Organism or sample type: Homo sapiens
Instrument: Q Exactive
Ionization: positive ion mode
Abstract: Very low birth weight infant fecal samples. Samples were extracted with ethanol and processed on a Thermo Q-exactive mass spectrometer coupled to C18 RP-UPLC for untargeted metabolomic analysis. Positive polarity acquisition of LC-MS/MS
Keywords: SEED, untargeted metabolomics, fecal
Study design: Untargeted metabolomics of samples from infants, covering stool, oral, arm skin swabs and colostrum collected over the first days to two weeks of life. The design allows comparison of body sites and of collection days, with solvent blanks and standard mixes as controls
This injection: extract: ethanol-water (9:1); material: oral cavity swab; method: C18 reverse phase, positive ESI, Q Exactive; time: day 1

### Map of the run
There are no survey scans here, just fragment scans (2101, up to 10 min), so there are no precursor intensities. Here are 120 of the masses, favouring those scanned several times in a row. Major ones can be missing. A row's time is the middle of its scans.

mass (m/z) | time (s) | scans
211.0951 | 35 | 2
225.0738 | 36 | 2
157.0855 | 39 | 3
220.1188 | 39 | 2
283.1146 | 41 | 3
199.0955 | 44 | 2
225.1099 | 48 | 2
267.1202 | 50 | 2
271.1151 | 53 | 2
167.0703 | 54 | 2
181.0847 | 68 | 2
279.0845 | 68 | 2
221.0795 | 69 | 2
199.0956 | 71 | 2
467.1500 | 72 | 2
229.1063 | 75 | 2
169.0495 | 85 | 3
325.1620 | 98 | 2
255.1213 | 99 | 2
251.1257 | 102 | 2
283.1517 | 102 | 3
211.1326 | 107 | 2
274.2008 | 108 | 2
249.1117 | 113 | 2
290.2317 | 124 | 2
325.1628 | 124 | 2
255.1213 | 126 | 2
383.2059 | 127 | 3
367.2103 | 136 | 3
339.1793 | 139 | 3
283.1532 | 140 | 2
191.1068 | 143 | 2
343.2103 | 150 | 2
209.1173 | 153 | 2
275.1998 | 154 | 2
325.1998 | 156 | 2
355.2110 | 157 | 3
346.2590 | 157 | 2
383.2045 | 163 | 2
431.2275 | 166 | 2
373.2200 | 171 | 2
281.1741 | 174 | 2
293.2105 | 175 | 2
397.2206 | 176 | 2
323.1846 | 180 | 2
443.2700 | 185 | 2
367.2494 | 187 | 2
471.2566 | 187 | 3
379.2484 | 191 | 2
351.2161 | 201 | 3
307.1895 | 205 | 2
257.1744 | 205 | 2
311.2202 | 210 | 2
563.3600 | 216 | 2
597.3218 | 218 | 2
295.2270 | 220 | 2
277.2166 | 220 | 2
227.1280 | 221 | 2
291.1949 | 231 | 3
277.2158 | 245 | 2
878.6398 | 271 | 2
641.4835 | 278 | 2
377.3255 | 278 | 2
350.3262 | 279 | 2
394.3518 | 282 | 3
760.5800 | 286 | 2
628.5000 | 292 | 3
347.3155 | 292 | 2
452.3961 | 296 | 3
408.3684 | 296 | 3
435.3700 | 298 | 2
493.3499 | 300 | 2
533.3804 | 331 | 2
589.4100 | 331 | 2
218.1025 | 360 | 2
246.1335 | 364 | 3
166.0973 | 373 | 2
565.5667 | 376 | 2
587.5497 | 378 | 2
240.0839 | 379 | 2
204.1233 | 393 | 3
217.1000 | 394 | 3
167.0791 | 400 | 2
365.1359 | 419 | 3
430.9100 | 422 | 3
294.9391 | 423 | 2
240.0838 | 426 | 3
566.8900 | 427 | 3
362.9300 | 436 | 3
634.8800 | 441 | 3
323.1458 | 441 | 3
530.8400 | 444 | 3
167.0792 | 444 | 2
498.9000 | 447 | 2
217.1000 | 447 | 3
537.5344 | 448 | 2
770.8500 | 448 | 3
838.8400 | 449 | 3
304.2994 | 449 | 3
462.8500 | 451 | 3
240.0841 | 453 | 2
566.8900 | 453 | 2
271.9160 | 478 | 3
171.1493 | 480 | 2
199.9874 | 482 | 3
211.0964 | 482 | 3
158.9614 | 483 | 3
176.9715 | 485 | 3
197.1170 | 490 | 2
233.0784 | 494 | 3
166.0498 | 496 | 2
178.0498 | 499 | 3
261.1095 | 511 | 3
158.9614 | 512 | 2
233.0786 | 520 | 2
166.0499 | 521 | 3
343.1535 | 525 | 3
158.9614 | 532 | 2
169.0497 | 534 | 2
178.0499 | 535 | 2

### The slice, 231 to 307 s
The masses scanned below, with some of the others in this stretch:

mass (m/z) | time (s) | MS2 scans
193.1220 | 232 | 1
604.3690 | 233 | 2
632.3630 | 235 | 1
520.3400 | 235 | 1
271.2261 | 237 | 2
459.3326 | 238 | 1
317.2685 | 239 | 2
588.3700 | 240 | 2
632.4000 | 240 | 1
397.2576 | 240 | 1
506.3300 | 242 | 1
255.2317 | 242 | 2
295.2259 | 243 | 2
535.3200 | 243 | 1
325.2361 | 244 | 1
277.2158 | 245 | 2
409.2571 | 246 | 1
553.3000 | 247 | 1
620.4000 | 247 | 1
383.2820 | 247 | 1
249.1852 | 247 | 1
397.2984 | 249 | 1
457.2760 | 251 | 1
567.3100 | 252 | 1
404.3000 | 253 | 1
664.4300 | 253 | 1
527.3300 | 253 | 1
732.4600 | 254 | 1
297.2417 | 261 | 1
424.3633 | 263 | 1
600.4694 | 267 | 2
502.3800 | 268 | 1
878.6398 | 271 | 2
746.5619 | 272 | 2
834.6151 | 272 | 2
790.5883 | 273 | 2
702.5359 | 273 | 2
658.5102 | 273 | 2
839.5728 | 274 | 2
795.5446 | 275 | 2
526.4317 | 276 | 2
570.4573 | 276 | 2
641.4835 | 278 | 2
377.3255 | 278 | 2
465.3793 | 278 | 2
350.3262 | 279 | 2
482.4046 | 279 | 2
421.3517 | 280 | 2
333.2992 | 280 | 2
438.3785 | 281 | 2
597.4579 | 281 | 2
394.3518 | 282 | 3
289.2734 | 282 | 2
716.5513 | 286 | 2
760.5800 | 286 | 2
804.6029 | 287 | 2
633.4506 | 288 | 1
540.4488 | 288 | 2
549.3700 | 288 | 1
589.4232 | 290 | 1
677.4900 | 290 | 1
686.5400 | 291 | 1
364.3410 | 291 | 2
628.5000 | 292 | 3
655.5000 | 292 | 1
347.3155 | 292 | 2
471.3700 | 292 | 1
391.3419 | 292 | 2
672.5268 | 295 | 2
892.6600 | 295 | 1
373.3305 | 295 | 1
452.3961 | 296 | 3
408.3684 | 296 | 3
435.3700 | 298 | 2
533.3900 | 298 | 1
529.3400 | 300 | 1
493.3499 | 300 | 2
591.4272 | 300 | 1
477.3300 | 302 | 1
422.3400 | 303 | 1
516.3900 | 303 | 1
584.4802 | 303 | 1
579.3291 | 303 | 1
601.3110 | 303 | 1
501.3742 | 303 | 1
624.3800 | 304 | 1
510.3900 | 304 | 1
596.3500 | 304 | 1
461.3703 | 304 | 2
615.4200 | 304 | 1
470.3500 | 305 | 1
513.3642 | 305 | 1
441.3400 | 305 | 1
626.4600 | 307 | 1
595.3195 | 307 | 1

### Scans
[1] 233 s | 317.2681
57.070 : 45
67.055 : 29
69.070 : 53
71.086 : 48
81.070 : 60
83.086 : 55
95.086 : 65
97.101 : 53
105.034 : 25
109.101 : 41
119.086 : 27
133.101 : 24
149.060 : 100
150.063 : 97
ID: C18H37O4+; most likely C18H36O4 as [M+H]+. No structure assigned.
Peak assignments:
57.070 C4H9+
67.055 C5H7+
69.070 C5H9+
71.086 C5H11+
81.070 C6H9+
83.086 C6H11+
95.086 C7H11+
97.101 C7H13+
109.101 C8H13+
119.086 C9H11+

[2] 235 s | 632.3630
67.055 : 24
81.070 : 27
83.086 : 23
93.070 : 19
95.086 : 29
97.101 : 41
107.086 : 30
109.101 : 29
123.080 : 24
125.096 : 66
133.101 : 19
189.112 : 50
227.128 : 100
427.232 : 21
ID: Small ions: 109.101 C8H13+, 107.086 C8H11+, 97.101 C7H13+, 95.086 C7H11+, 93.070 C7H9+, 83.086 C6H11+, 81.070 C6H9+, 67.055 C5H7+. Tentative formulas, best first: C31H54NO12+ 0.42.

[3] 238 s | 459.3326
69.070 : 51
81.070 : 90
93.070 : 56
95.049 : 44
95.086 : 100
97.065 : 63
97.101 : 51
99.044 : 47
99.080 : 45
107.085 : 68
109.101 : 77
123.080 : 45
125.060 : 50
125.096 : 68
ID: Small ions: 109.101 C8H13+, 107.085 C8H11+, 97.101 C7H13+, 95.086 C7H11+, 93.070 C7H9+, 81.070 C6H9+, 69.070 C5H9+. Tentative formulas, best first: C25H47O7+ 0.47.

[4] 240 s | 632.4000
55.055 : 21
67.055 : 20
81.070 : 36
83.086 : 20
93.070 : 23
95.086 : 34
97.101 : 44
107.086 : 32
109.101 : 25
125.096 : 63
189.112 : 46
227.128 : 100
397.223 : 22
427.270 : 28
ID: Ion formula probably C32H58NO11+.
Peak assignments:
55.055 C4H7+
67.055 C5H7+
81.070 C6H9+
83.086 C6H11+
93.070 C7H9+
95.086 C7H11+
97.101 C7H13+
107.086 C8H11+
109.101 C8H13+
189.112 C9H17O4+
227.128 C12H19O4+
397.223 C21H33O7+
427.270 C23H39O7+

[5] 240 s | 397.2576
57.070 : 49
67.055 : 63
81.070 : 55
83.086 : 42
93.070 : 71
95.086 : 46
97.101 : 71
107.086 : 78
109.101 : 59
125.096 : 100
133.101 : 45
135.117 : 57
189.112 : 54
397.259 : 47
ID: Ion formula probably C22H37O6+.
Peak assignments:
57.070 C4H9+
67.055 C5H7+
81.070 C6H9+
83.086 C6H11+
93.070 C7H9+
95.086 C7H11+
97.101 C7H13+
107.086 C8H11+
109.101 C8H13+
135.117 C10H15+
189.112 C9H17O4+
397.259 C22H37O6+ precursor

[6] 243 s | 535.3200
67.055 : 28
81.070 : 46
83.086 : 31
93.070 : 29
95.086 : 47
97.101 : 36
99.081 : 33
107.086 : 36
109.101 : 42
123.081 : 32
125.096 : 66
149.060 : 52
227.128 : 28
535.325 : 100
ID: Small ions: 109.101 C8H13+, 107.086 C8H11+, 97.101 C7H13+, 95.086 C7H11+, 93.070 C7H9+, 83.086 C6H11+, 81.070 C6H9+, 67.055 C5H7+. Tentative formulas, best first: C30H48O6P+ 0.15.

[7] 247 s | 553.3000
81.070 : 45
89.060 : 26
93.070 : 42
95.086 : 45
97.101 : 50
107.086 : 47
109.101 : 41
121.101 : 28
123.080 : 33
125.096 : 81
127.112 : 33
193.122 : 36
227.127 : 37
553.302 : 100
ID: Tentative formulas, best first: C29H45O10+ 0.64. If C29H45O10+: assigned ions: 227.127 C12H19O4+, 193.122 C12H17O2+, 127.112 C8H15O+, 109.101 C8H13+, 107.086 C8H11+, 97.101 C7H13+, 95.086 C7H11+, 93.070 C7H9+, 89.060 C4H9O2+, 81.070 C6H9+.

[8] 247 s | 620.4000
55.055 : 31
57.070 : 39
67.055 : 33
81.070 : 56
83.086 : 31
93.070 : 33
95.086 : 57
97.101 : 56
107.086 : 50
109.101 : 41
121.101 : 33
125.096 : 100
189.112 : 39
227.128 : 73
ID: Small ions: 109.101 C8H13+, 107.086 C8H11+, 97.101 C7H13+, 95.086 C7H11+, 93.070 C7H9+, 83.086 C6H11+, 81.070 C6H9+, 67.055 C5H7+, 57.070 C4H9+, 55.055 C4H7+. Tentative formulas, best first: C31H58NO11+ 0.40.

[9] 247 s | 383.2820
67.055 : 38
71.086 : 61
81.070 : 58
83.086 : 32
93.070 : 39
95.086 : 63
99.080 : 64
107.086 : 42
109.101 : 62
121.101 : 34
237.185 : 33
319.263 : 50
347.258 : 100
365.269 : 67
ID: Ion formula probably C22H39O5+.
Peak assignments:
67.055 C5H7+
71.086 C5H11+
81.070 C6H9+
83.086 C6H11+
93.070 C7H9+
95.086 C7H11+
99.080 C6H11O+
107.086 C8H11+
109.101 C8H13+
237.185 C15H25O2+
319.263 C21H35O2+ (CH2O2 + H2O lost)
347.258 C22H35O3+ (2 H2O lost)
365.269 C22H37O4+ (H2O lost)

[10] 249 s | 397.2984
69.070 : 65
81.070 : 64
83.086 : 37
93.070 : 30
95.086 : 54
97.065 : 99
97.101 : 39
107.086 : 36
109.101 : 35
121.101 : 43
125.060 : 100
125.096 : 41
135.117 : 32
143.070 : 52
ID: Small ions: 135.117 C10H15+, 109.101 C8H13+, 107.086 C8H11+, 97.101 C7H13+, 95.086 C7H11+, 93.070 C7H9+, 83.086 C6H11+, 81.070 C6H9+, 69.070 C5H9+.

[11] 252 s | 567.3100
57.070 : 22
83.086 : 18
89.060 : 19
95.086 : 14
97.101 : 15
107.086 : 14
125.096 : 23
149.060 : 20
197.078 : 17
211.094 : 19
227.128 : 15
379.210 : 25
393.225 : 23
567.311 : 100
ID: Ion formula probably C28H48NaO10+.
Peak assignments:
57.070 C4H9+
83.086 C6H11+
89.060 C4H9O2+
95.086 C7H11+
97.101 C7H13+
107.086 C8H11+
149.060 C9H9O2+
197.078 C8H14NaO4+
211.094 C9H16NaO4+
227.128 C12H19O4+
567.311 C28H48NaO10+ precursor

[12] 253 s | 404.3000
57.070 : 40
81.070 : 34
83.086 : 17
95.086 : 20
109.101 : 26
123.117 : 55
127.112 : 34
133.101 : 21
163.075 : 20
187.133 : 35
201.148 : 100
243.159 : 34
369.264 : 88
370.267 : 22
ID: Ion formula probably C21H42NO6+.
Peak assignments:
57.070 C4H9+
81.070 C6H9+
83.086 C6H11+
95.086 C7H11+
109.101 C8H13+
123.117 C9H15+
127.112 C8H15O+
163.075 C10H11O2+
187.133 C10H19O3+
201.148 C11H21O3+
243.159 C13H23O4+
369.264 C21H37O5+ (H2O + NH3 lost)

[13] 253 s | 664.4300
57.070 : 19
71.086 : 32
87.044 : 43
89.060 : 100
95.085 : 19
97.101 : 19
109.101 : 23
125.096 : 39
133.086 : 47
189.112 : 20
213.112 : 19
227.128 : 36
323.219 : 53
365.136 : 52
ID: Small ions: 109.101 C8H13+, 97.101 C7H13+, 95.085 C7H11+, 89.060 C4H9O2+, 87.044 C4H7O2+, 71.086 C5H11+, 57.070 C4H9+.

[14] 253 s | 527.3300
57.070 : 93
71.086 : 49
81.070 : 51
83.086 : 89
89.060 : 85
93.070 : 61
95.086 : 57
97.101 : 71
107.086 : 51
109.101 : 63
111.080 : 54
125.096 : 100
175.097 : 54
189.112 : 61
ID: Small ions: 109.101 C8H13+, 107.086 C8H11+, 97.101 C7H13+, 95.086 C7H11+, 93.070 C7H9+, 89.060 C4H9O2+, 83.086 C6H11+, 81.070 C6H9+, 71.086 C5H11+, 57.070 C4H9+.

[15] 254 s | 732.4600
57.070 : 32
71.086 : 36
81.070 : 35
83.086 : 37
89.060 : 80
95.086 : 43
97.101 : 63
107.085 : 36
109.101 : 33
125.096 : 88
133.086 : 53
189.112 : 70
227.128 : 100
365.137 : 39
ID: Small ions: 109.101 C8H13+, 107.085 C8H11+, 97.101 C7H13+, 95.086 C7H11+, 89.060 C4H9O2+, 83.086 C6H11+, 81.070 C6H9+, 71.086 C5H11+, 57.070 C4H9+.

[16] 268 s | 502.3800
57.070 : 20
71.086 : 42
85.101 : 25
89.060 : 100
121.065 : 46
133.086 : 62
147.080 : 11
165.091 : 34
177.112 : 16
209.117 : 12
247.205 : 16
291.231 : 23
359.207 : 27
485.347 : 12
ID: Small ions: 89.060 C4H9O2+, 85.101 C6H13+, 71.086 C5H11+, 57.070 C4H9+.

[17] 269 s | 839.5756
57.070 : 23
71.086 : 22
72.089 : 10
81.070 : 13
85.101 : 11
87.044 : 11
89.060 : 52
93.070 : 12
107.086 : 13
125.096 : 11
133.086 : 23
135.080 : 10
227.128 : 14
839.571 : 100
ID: Small ions: 107.086 C8H11+, 93.070 C7H9+, 89.060 C4H9O2+, 87.044 C4H7O2+, 85.101 C6H13+, 81.070 C6H9+, 71.086 C5H11+, 57.070 C4H9+.

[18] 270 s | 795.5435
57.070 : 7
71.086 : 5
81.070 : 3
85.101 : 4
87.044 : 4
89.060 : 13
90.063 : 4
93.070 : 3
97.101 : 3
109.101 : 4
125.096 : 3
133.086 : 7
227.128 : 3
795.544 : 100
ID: C39H80NaO14+; most likely C39H80O14 as [M+Na]+. No structure assigned. Likely class: Organooxygen compounds. Another ion of the same compound would help confirm this.
Peak assignments:
57.070 C4H9+
71.086 C5H11+
81.070 C6H9+
85.101 C6H13+
87.044 C4H7O2+
89.060 C4H9O2+
93.070 C7H9+
97.101 C7H13+
109.101 C8H13+
227.128 C12H19O4+
795.544 C39H80NaO14+ precursor

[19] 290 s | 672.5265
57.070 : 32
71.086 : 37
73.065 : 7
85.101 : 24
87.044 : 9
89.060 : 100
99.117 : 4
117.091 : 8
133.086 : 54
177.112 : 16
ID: [M+NH4]+ of C34H70O11; a weak lead is CCCCCCCCCCCCCCOCCOCCOCCOCCOCCOCCOCCOCCOCCOCCO or something close to it. Likely class: Organooxygen compounds.
Peak assignments:
57.070 C4H9+
71.086 C5H11+
73.065 C4H9O+
85.101 C6H13+
87.044 C4H7O2+
89.060 C4H9O2+
99.117 C7H15+
117.091 C6H13O2+
177.112 C8H17O4+

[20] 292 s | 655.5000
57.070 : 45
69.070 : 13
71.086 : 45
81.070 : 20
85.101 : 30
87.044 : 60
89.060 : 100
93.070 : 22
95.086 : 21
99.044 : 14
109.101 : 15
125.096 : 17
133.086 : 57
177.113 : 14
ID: Elutes with scan 19, and the two masses fit one molecule, C34H70O11, as [M+NH4]+ there and [M+H]+ here. From this scan alone: Small ions: 109.101 C8H13+, 95.086 C7H11+, 93.070 C7H9+, 89.060 C4H9O2+, 87.044 C4H7O2+, 85.101 C6H13+, 81.070 C6H9+, 71.086 C5H11+, 69.070 C5H9+, 57.070 C4H9+. Tentative formulas, best first: C34H71O11+ 0.19.

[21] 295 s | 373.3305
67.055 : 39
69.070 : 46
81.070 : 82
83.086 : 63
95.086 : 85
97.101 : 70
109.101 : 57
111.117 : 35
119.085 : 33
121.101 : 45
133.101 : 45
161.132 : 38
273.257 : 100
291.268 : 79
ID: [M+H]+ of C22H44O4; a weak lead is 11,14-dihydroxydocosanoic acid, CCCCCCCCC(O)CCC(O)CCCCCCCCCC(=O)O or something close to it.
Peak assignments:
67.055 C5H7+
69.070 C5H9+
81.070 C6H9+
83.086 C6H11+
95.086 C7H11+
97.101 C7H13+
109.101 C8H13+
111.117 C8H15+
119.085 C9H11+
161.132 C12H17+
273.257 C20H33+
291.268 C20H35O+

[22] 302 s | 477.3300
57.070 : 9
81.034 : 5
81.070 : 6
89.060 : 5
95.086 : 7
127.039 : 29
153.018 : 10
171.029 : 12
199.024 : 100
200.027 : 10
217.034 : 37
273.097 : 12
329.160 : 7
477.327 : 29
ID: Small ions: 95.086 C7H11+, 89.060 C4H9O2+, 81.070 C6H9+, 81.034 C5H5O+, 57.070 C4H9+.

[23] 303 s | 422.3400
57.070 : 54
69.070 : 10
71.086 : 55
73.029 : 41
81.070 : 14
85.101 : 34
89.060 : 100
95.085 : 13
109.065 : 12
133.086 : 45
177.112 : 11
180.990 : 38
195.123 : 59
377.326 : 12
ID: Small ions: 95.085 C7H11+, 89.060 C4H9O2+, 85.101 C6H13+, 81.070 C6H9+, 73.029 C3H5O2+, 71.086 C5H11+, 69.070 C5H9+, 57.070 C4H9+.

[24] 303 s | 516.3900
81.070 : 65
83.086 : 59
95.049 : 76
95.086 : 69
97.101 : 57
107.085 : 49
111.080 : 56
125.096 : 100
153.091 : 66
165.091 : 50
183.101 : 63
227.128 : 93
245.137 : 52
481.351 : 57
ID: Tentative formulas, best first: C28H54NO7+ 0.67. If C28H54NO7+: assigned ions: 481.351 C28H49O6+, 245.137 C12H21O5+, 227.128 C12H19O4+, 183.101 C10H15O3+, 165.091 C10H13O2+, 153.091 C9H13O2+, 111.080 C7H11O+, 107.085 C8H11+, 97.101 C7H13+, 95.086 C7H11+, 95.049 C6H7O+, 83.086 C6H11+, 81.070 C6H9+.

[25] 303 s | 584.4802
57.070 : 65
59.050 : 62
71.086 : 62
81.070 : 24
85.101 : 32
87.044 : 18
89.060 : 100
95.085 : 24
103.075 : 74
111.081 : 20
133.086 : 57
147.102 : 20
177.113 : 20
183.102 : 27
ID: Small ions: 111.081 C7H11O+, 95.085 C7H11+, 89.060 C4H9O2+, 87.044 C4H7O2+, 85.101 C6H13+, 81.070 C6H9+, 71.086 C5H11+, 59.050 C3H7O+, 57.070 C4H9+.

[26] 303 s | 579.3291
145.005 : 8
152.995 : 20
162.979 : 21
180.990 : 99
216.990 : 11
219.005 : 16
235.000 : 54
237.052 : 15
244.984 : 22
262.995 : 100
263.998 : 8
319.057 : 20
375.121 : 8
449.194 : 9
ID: Ion formula probably C28H52O10P+.
Peak assignments:
145.005 C5H6O3P+
152.995 C3H6O5P+
162.979 C4H4O5P+
180.990 C4H6O6P+
216.990 C7H6O6P+
219.005 C7H8O6P+
235.000 C7H8O7P+
237.052 C8H14O6P+
244.984 C8H6O7P+
262.995 C8H8O8P+
449.194 C20H34O9P+

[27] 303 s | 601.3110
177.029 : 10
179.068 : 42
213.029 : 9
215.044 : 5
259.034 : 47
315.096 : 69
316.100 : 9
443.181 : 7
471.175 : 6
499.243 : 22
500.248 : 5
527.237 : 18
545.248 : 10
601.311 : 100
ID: C28H51NaO10P+; most likely C28H51O10P as [M+Na]+. No structure assigned.
Peak assignments:
177.029 C4H11NaO4P+
179.068 C8H12NaO3+
213.029 C7H11NaO4P+
215.044 C7H13NaO4P+
259.034 C8H13NaO6P+
315.096 C12H21NaO6P+
443.181 C19H33NaO8P+
471.175 C20H33NaO9P+
527.237 C24H41NaO9P+ (C4H10O lost)
545.248 C24H43NaO10P+ (C4H8 lost)
601.311 C28H51NaO10P+ precursor

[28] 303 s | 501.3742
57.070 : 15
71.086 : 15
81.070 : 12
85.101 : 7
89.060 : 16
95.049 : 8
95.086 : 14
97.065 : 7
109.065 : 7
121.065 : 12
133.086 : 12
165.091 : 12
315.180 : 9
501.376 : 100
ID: Ion formula probably C26H54NaO7+. Another ion of the same compound would help confirm this.
Peak assignments:
57.070 C4H9+
71.086 C5H11+
81.070 C6H9+
85.101 C6H13+
95.049 C6H7O+
95.086 C7H11+
97.065 C6H9O+
109.065 C7H9O+
121.065 C8H9O+
165.091 C10H13O2+
501.376 C26H54NaO7+ precursor

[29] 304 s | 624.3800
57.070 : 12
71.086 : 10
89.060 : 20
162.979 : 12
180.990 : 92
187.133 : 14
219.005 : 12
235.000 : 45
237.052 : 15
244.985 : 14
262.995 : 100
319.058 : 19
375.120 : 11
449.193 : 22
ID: Small ions: 89.060 C4H9O2+, 71.086 C5H11+, 57.070 C4H9+.

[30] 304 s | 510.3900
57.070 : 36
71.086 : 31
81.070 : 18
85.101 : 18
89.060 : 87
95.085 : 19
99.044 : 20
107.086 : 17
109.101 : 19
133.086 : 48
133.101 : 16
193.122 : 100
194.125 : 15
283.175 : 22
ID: Small ions: 109.101 C8H13+, 107.086 C8H11+, 95.085 C7H11+, 89.060 C4H9O2+, 85.101 C6H13+, 81.070 C6H9+, 71.086 C5H11+, 57.070 C4H9+. Tentative formulas, best first: C26H57NO6P+ 0.27.

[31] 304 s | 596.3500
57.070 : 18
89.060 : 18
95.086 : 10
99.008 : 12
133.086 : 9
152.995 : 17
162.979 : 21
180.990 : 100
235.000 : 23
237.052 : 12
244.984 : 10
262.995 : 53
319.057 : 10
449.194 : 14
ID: Small ions: 99.008 C4H3O3+, 95.086 C7H11+, 89.060 C4H9O2+, 57.070 C4H9+.

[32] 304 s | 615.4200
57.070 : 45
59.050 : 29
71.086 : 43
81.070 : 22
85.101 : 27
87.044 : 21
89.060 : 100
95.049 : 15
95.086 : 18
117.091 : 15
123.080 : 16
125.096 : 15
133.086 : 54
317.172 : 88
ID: C35H60NaO7+; most likely C35H60O7 as [M+Na]+. No structure assigned. A better scan would help confirm this.
Peak assignments:
57.070 C4H9+
59.050 C3H7O+
71.086 C5H11+
81.070 C6H9+
85.101 C6H13+
87.044 C4H7O2+
95.049 C6H7O+
95.086 C7H11+
117.091 C6H13O2+
317.172 C17H26NaO4+

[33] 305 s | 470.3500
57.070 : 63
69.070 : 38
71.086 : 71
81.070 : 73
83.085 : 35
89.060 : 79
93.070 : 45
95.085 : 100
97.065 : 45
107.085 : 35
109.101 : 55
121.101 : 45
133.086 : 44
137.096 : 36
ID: Small ions: 109.101 C8H13+, 107.085 C8H11+, 95.085 C7H11+, 93.070 C7H9+, 89.060 C4H9O2+, 83.085 C6H11+, 81.070 C6H9+, 71.086 C5H11+, 69.070 C5H9+, 57.070 C4H9+. Tentative formulas, best first: C26H48NO6+ 0.30.

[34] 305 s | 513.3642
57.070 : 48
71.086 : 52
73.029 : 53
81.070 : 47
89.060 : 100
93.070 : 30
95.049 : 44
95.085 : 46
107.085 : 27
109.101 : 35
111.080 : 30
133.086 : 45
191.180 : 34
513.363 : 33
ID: Small ions: 109.101 C8H13+, 107.085 C8H11+, 95.085 C7H11+, 93.070 C7H9+, 89.060 C4H9O2+, 81.070 C6H9+, 73.029 C3H5O2+, 71.086 C5H11+, 57.070 C4H9+. Tentative formulas, best first: C25H53O10+ 0.17.

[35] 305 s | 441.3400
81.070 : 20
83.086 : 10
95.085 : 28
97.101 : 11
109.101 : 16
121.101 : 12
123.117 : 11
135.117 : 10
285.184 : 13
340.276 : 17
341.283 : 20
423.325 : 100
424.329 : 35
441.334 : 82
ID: Small ions: 135.117 C10H15+, 123.117 C9H15+, 109.101 C8H13+, 97.101 C7H13+, 95.085 C7H11+, 83.086 C6H11+, 81.070 C6H9+.

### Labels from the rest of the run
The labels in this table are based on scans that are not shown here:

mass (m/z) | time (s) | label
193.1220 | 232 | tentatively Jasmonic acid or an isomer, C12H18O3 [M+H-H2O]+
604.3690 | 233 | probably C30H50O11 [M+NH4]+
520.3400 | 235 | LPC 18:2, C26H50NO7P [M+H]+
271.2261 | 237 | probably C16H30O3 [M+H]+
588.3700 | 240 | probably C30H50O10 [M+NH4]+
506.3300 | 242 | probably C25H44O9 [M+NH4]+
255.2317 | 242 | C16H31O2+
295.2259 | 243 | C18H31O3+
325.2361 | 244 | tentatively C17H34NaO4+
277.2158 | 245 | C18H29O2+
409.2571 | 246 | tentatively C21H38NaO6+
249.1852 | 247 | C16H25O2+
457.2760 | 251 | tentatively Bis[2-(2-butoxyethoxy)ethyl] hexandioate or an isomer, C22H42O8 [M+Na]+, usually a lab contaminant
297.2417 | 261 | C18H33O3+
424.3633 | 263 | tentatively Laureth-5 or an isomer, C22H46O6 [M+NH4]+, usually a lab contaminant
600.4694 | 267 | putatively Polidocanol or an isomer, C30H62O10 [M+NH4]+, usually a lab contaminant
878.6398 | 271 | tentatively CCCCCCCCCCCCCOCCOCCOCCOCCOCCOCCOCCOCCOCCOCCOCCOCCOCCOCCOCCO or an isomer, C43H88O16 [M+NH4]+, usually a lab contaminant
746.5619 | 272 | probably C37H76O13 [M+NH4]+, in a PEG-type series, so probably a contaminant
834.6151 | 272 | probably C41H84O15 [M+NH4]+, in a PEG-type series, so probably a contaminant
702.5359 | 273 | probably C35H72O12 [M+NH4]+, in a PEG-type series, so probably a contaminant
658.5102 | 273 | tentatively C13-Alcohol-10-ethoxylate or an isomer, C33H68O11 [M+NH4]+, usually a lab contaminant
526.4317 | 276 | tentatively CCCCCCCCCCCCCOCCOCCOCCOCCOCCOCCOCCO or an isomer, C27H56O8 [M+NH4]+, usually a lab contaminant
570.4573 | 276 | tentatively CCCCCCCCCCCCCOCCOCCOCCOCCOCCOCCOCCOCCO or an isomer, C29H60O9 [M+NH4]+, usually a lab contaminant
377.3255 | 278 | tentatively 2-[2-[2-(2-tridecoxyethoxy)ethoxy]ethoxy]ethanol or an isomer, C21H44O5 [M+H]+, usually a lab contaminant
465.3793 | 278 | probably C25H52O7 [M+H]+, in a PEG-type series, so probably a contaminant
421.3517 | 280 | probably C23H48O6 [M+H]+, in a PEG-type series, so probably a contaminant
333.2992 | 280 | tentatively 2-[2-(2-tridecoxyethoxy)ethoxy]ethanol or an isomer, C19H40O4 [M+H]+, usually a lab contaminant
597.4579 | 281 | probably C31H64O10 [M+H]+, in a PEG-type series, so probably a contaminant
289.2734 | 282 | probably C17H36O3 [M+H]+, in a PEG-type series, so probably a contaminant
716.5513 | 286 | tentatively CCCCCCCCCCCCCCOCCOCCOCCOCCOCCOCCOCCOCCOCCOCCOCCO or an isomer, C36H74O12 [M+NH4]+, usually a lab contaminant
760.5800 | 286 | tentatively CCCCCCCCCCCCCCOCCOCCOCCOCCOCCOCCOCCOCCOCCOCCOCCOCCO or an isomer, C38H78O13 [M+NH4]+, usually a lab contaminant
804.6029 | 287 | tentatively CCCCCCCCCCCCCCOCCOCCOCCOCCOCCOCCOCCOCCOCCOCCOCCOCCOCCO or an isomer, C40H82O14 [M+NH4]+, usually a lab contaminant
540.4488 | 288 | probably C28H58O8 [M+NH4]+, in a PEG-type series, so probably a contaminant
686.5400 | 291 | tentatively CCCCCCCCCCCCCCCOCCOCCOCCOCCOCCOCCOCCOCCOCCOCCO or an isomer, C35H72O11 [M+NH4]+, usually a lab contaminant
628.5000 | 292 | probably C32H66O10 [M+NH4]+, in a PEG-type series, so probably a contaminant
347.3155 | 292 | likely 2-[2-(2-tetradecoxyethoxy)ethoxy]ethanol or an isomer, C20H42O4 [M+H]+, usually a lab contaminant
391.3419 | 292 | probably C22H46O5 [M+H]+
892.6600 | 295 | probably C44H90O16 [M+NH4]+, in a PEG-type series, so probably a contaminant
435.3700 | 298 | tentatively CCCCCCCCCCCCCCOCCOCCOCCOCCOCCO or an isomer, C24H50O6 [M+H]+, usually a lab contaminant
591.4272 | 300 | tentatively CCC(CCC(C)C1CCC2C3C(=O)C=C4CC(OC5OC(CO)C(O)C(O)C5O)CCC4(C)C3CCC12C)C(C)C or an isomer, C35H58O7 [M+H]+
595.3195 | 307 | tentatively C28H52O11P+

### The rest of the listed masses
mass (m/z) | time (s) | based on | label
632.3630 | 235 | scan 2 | unassigned
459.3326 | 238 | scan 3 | unassigned
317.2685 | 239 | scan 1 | probably C18H36O4 [M+H]+
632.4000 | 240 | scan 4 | tentatively C32H58NO11+
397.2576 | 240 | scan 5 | tentatively C22H37O6+
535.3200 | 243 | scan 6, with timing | probably [M+H-2H2O]+ of the molecule that gives 588.3700 (C30H50O10)
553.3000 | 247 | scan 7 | unassigned
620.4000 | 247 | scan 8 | unassigned
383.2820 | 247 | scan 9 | tentatively C22H39O5+
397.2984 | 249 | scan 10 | unassigned
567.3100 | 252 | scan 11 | tentatively C28H48NaO10+
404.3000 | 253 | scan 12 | tentatively C21H42NO6+
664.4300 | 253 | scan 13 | unassigned
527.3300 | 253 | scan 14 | unassigned
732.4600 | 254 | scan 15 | unassigned
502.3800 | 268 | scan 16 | unassigned
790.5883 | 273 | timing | probably [M+NH4]+ of the molecule that gives 795.5446 (C39H80O14)
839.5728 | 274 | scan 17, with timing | probably [M+Na]+ of the molecule that gives 834.6151 (C41H84O15), in a PEG-type series, so probably a contaminant
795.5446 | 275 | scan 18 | probably C39H80O14 [M+Na]+
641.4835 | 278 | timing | probably [M+H]+ of the molecule that gives 658.5102 (tentatively C13-Alcohol-10-ethoxylate or an isomer), usually a lab contaminant
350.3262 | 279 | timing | probably [M+NH4]+ of the molecule that gives 333.2992 (tentatively 2-[2-(2-tridecoxyethoxy)ethoxy]ethanol or an isomer), usually a lab contaminant
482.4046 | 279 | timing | probably [M+NH4]+ of the molecule that gives 465.3793 (C25H52O7), in a PEG-type series, so probably a contaminant
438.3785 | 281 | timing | probably [M+NH4]+ of the molecule that gives 421.3517 (C23H48O6), in a PEG-type series, so probably a contaminant
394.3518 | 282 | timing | probably [M+NH4]+ of the molecule that gives 377.3255 (C21H44O5), usually a lab contaminant
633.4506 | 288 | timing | probably [M+Na]+ of the molecule that gives 628.5000 (C32H66O10), in a PEG-type series, so probably a contaminant
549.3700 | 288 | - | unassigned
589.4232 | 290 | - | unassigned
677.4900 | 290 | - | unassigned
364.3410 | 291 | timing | probably [M+NH4]+ of the molecule that gives 347.3155 (likely 2-[2-(2-tetradecoxyethoxy)ethoxy]ethanol or an isomer), usually a lab contaminant
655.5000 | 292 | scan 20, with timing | probably [M+H]+ of the molecule that gives 672.5268 (C34H70O11), usually a lab contaminant
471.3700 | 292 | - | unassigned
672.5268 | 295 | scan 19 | tentatively CCCCCCCCCCCCCCOCCOCCOCCOCCOCCOCCOCCOCCOCCOCCO or an isomer, C34H70O11 [M+NH4]+, usually a lab contaminant
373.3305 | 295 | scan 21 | tentatively 11,14-dihydroxydocosanoic acid or an isomer, C22H44O4 [M+H]+
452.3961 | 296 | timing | probably [M+NH4]+ of the molecule that gives 435.3700 (tentatively CCCCCCCCCCCCCCOCCOCCOCCOCCOCCO or an isomer), usually a lab contaminant
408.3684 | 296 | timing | probably [M+NH4]+ of the molecule that gives 391.3419 (C22H46O5)
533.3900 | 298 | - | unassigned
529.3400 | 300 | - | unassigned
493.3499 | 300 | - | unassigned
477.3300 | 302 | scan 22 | unassigned
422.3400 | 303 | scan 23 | unassigned
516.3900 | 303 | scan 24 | unassigned
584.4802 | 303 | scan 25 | unassigned
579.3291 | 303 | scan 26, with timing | probably [M+H]+ of the molecule that gives 601.3110 (C28H51O10P)
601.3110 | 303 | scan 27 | probably C28H51O10P [M+Na]+
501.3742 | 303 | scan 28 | tentatively C26H54NaO7+
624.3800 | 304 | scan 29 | unassigned
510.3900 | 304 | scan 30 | unassigned
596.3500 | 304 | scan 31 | unassigned
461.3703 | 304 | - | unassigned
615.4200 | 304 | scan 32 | probably C35H60O7 [M+Na]+
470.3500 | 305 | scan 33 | unassigned
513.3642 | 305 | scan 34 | unassigned
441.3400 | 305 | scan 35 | unassigned
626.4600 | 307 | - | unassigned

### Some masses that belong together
- At 240 s, 2 masses probably come from one molecule, C30H50O10: 588.3700 [M+NH4]+ and 535.3200 [M+H-2H2O]+.
- At 272 s, 2 masses probably come from one molecule, C41H84O15, in a PEG-type series, so probably a contaminant: 834.6151 [M+NH4]+ and 839.5728 [M+Na]+.
- At 273 s, 2 masses probably come from one molecule, tentatively C13-Alcohol-10-ethoxylate or an isomer (C33H68O11), usually a lab contaminant: 658.5102 [M+NH4]+ and 641.4835 [M+H]+.
- At 275 s, 2 masses probably come from one molecule, C39H80O14: 795.5446 [M+Na]+ and 790.5883 [M+NH4]+.
- At 278 s, 2 masses probably come from one molecule, tentatively 2-[2-[2-(2-tridecoxyethoxy)ethoxy]ethoxy]ethanol or an isomer (C21H44O5), usually a lab contaminant: 377.3255 [M+H]+ and 394.3518 [M+NH4]+.
- At 278 s, 2 masses probably come from one molecule, C25H52O7, in a PEG-type series, so probably a contaminant: 465.3793 [M+H]+ and 482.4046 [M+NH4]+.
- At 280 s, 2 masses probably come from one molecule, C23H48O6, in a PEG-type series, so probably a contaminant: 421.3517 [M+H]+ and 438.3785 [M+NH4]+.
- At 280 s, 2 masses probably come from one molecule, tentatively 2-[2-(2-tridecoxyethoxy)ethoxy]ethanol or an isomer (C19H40O4), usually a lab contaminant: 333.2992 [M+H]+ and 350.3262 [M+NH4]+.
- At 292 s, 2 masses probably come from one molecule, C32H66O10, in a PEG-type series, so probably a contaminant: 628.5000 [M+NH4]+ and 633.4506 [M+Na]+.
- At 292 s, 2 masses probably come from one molecule, likely 2-[2-(2-tetradecoxyethoxy)ethoxy]ethanol or an isomer (C20H42O4), usually a lab contaminant: 347.3155 [M+H]+ and 364.3410 [M+NH4]+.
- At 292 s, 2 masses probably come from one molecule, C22H46O5: 391.3419 [M+H]+ and 408.3684 [M+NH4]+.
- At 295 s, 2 masses probably come from one molecule, tentatively CCCCCCCCCCCCCCOCCOCCOCCOCCOCCOCCOCCOCCOCCOCCO or an isomer (C34H70O11), usually a lab contaminant: 672.5268 [M+NH4]+ and 655.5000 [M+H]+.
- At 298 s, 2 masses probably come from one molecule, tentatively CCCCCCCCCCCCCCOCCOCCOCCOCCOCCO or an isomer (C24H50O6), usually a lab contaminant: 435.3700 [M+H]+ and 452.3961 [M+NH4]+.
- At 303 s, 2 masses probably come from one molecule, C28H51O10P: 601.3110 [M+Na]+ and 579.3291 [M+H]+.